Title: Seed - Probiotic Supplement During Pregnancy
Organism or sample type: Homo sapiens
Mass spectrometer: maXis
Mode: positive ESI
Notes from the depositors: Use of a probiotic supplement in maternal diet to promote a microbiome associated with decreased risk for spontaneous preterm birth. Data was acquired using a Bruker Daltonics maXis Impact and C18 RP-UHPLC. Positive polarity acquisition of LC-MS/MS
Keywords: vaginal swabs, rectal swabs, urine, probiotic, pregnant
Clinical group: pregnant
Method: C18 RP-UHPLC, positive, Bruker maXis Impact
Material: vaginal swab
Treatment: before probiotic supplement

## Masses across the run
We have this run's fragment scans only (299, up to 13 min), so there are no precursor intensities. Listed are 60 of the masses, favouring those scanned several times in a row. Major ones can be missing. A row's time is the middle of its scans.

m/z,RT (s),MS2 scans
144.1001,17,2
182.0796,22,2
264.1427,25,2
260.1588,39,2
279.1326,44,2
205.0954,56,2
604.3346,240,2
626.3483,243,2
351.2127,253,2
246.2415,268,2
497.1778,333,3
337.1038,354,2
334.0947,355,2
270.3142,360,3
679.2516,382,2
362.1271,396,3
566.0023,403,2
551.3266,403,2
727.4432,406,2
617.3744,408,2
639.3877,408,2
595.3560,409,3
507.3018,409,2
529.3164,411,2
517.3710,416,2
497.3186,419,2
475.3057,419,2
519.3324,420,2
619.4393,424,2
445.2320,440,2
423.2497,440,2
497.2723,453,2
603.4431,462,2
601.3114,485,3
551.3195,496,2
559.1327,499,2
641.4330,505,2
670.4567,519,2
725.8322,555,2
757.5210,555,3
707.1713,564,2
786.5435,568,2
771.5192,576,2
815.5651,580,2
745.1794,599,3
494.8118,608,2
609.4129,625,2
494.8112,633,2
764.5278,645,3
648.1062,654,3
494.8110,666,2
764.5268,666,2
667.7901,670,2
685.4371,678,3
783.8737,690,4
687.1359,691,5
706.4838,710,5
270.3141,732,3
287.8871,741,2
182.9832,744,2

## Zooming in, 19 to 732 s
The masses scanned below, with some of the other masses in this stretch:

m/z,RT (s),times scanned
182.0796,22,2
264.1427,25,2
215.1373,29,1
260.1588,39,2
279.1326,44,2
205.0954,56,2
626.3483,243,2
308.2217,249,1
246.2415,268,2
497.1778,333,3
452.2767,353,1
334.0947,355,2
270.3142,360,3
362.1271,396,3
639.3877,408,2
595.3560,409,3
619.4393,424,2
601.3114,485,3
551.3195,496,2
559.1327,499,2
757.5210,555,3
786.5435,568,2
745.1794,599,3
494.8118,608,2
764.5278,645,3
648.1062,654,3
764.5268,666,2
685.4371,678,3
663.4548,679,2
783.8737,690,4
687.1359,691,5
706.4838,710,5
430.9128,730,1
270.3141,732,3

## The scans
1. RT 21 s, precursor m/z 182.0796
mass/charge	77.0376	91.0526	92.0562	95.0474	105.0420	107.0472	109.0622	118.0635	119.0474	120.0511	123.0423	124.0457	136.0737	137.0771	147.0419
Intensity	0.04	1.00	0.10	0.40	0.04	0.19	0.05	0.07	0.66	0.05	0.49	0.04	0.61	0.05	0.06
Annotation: C9H11NO3, seen as [M+H]+. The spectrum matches Tyrosine, NC(Cc1ccc(O)cc1)C(=O)O (MSI level 2). Compound class: Organic acids and derivatives / Carboxylic acids and derivatives.
Peaks:
147.0419 = C9H7O2+
136.0737 = C8H10NO+ tyrosine immonium
123.0423 = C7H7O2+
119.0474 = C8H7O+
118.0635 = C8H8N+
109.0622 = C7H9O+ from *Cc1ccc(O)cc1
107.0472 = C7H7O+ hydroxybenzyl
95.0474 = C6H7O+ from *c1ccc(O)cc1
91.0526 = C7H7+ benzyl/tropylium
77.0376 = C6H5+ phenyl

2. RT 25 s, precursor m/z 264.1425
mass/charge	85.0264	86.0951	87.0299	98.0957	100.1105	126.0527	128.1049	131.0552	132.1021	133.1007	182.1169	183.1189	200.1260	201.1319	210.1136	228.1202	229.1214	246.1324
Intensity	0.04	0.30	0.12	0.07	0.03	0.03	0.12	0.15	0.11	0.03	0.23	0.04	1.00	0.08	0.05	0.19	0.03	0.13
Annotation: C11H22NO6+; most likely C11H21NO6 as [M+H]+. No structure assigned. Class: Carboxylic acids and derivatives.
Structure candidates for C11H21NO6 [M+H]+, most likely first:
19% CC(C)CC(NCC(=O)C(O)C(O)CO)C(=O)O
16% CC(C)CC(NCC1(O)OCC(O)C1O)C(=O)O (in silico)
65% not listed
Peaks:
246.1324 = C11H20NO5+
228.1202 = C11H18NO4+
200.1260 = C10H18NO3+
182.1169 = C10H16NO2+
132.1021 = C6H14NO2+
128.1049 = C7H14NO+
98.0957 = C6H12N+
86.0951 = C5H12N+
85.0264 = C4H5O2+

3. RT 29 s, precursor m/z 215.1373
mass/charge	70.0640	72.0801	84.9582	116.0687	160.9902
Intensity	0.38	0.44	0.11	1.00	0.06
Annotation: C10H19N2O3+; most likely C10H18N2O3 as [M+H]+. No structure assigned. Class: Carboxylic acids and derivatives.
Peaks:
116.0687 = C5H10NO2+
72.0801 = C4H10N+
70.0640 = C4H8N+

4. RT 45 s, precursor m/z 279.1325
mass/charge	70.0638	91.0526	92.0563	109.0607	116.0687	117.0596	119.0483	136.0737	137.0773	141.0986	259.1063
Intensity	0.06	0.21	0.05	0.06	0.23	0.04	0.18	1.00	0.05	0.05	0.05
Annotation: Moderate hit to tyrosyl-proline, NC(Cc1ccc(O)cc1)C(=O)N1CCCC1C(=O)O; C14H18N2O4 as [M+H]+. The formula is firmer than the structure. (Organic acids and derivatives > Carboxylic acids and derivatives).
Peaks:
136.0737 = C8H10NO+
119.0483 = C8H7O+
116.0687 = C5H10NO2+
91.0526 = C7H7+
70.0638 = C4H8N+

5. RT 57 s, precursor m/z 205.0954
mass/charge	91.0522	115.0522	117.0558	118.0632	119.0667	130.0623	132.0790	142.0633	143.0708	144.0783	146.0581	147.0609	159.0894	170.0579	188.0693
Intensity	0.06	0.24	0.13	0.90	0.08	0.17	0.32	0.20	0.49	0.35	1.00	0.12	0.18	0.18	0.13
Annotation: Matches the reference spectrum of Tryptophan. Formula C11H12N2O2, ion [M+H]+, structure c1cccc2c(CC(N)C(=O)O)c[nH]c12. Compound class: Organoheterocyclic compounds / Indoles and derivatives.
Peaks:
188.0693 = C11H10NO2+
170.0579 = C11H8NO+
159.0894 = C10H11N2+ tryptophan immonium
146.0581 = C9H8NO+
144.0783 = C10H10N+
142.0633 = C10H8N+
132.0790 = C9H10N+ from *Cc1c[nH]c2ccccc12
130.0623 = C9H8N+ indolylmethyl (quinolinium)
118.0632 = C8H8N+ from *c1c[nH]c2ccccc12
115.0522 = C9H7+
91.0522 = C7H7+

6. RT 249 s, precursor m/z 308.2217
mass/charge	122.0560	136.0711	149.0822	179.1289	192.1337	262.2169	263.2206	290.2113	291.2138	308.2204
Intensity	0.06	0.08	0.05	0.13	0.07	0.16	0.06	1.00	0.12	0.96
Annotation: C18H30NO3+; most likely C18H29NO3 as [M+H]+. No structure assigned. Class: Pyridines and derivatives.
Peaks:
308.2204 = precursor
290.2113 = C18H28NO2+

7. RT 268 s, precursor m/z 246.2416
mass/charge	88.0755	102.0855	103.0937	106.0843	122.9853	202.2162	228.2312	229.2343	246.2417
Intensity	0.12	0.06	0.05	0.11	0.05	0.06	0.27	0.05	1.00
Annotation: Ion formula C14H32NO2+; adduct and structure open.
Peaks:
246.2417 = precursor
228.2312 = C14H30NO+
202.2162 = C12H28NO+

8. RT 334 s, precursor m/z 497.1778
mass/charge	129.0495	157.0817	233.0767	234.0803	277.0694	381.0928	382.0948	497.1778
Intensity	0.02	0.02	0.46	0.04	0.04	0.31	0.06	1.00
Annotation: C25H30NaO9+; most likely C25H30O9 as [M+Na]+. No structure assigned. Class: Benzene and substituted derivatives.
Peaks:
497.1778 = precursor
381.0928 = C19H18NaO7+
277.0694 = C14H13O6+
157.0817 = C6H14NaO3+
129.0495 = C4H10NaO3+

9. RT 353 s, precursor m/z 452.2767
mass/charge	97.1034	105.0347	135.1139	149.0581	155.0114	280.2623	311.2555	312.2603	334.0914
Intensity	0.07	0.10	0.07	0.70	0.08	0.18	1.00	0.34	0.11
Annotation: Fragments are those of a lysophosphatidylethanolamine. Mass fits LPE 16:1, C21H42NO7P, as [M+H]+.
Peaks:
311.2555 = C19H35O3+
280.2623 = C18H34NO+
149.0581 = C9H9O2+
135.1139 = C10H15+

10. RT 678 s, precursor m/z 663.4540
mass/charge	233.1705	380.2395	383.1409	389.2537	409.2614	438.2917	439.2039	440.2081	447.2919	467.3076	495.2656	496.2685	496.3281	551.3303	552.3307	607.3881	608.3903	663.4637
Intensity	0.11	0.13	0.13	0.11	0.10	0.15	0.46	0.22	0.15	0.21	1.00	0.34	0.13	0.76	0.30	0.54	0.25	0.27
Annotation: Tentatively Tris(2,4-di-tert-butylphenyl)phosphate, CC(C)(C)c1ccc(OP(=O)(Oc2ccc(C(C)(C)C)cc2C(C)(C)C)Oc2ccc(C(C)(C)C)cc2C(C)(C)C)c(C(C)(C)C)c1 or a related isomer (C42H63O4P, [M+H]+). This scan alone may not settle the call.
Structure candidates for C42H63O4P [M+H]+, most likely first:
38% Tris(2,4-di-tert-butylphenyl)phosphate, CC(C)(C)c1ccc(OP(=O)(Oc2ccc(C(C)(C)C)cc2C(C)(C)C)Oc2ccc(C(C)(C)C)cc2C(C)(C)C)c(C(C)(C)C)c1
5% tris(2,6-ditert-butylphenyl) phosphate, CC(C)(C)c1cccc(C(C)(C)C)c1OP(=O)(Oc1c(C(C)(C)C)cccc1C(C)(C)C)Oc1c(C(C)(C)C)cccc1C(C)(C)C
3% tris(2,5-ditert-butylphenyl) phosphate, CC(C)(C)c1ccc(C(C)(C)C)c(OP(=O)(Oc2cc(C(C)(C)C)ccc2C(C)(C)C)Oc2cc(C(C)(C)C)ccc2C(C)(C)C)c1
3% tris(2,3-ditert-butylphenyl) phosphate, CC(C)(C)c1cccc(OP(=O)(Oc2cccc(C(C)(C)C)c2C(C)(C)C)Oc2cccc(C(C)(C)C)c2C(C)(C)C)c1C(C)(C)C
51% not listed
Peaks:
607.3881 = C38H56O4P+
495.2656 = C30H40O4P+
383.1409 = C22H24O4P+

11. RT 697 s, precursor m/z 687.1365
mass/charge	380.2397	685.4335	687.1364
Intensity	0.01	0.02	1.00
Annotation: Likely inorganic or metal-containing ion. This scan alone may not settle the call.

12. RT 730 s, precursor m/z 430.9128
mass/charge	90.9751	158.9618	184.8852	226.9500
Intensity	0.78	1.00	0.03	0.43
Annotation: Likely salt cluster ion.

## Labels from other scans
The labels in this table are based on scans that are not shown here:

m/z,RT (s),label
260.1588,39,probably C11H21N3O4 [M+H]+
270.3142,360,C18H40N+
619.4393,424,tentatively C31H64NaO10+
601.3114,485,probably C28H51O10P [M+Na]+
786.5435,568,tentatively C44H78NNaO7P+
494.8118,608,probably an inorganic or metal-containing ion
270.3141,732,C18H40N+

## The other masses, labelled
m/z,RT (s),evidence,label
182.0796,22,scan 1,"putatively Tyrosine, C9H11NO3 [M+H]+"
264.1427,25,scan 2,probably C11H21NO6 [M+H]+
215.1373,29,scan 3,probably C10H18N2O3 [M+H]+
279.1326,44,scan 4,"tentatively tyrosyl-proline or an isomer, C14H18N2O4 [M+H]+"
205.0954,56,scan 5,"putatively Tryptophan, C11H12N2O2 [M+H]+"
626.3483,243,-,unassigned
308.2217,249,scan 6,probably C18H29NO3 [M+H]+
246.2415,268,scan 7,C14H32NO2+
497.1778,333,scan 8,probably C25H30O9 [M+Na]+
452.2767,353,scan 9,"LPE 16:1, C21H42NO7P [M+H]+"
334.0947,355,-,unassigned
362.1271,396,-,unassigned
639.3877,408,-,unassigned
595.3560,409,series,"probably a PEG-type polymer or detergent, in a series 44.026 Da apart in neutral mass"
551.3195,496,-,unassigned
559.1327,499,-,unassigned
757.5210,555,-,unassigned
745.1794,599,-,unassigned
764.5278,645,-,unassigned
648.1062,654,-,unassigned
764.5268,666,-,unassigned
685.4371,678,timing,"probably [M+Na]+ of the molecule that gives 663.4548 (tentatively Tris(2,4-di-tert-butylphenyl)phosphate or an isomer), usually a lab contaminant"
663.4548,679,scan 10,"tentatively Tris(2,4-di-tert-butylphenyl)phosphate or an isomer, C42H63O4P [M+H]+, usually a lab contaminant"
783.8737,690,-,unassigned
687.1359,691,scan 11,probably an inorganic or metal-containing ion
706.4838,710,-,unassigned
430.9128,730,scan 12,probably a salt cluster ion

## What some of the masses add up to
- At 679 s, 2 masses probably come from one molecule, tentatively Tris(2,4-di-tert-butylphenyl)phosphate or an isomer (C42H63O4P), usually a lab contaminant: 663.4548 [M+H]+ and 685.4371 [M+Na]+.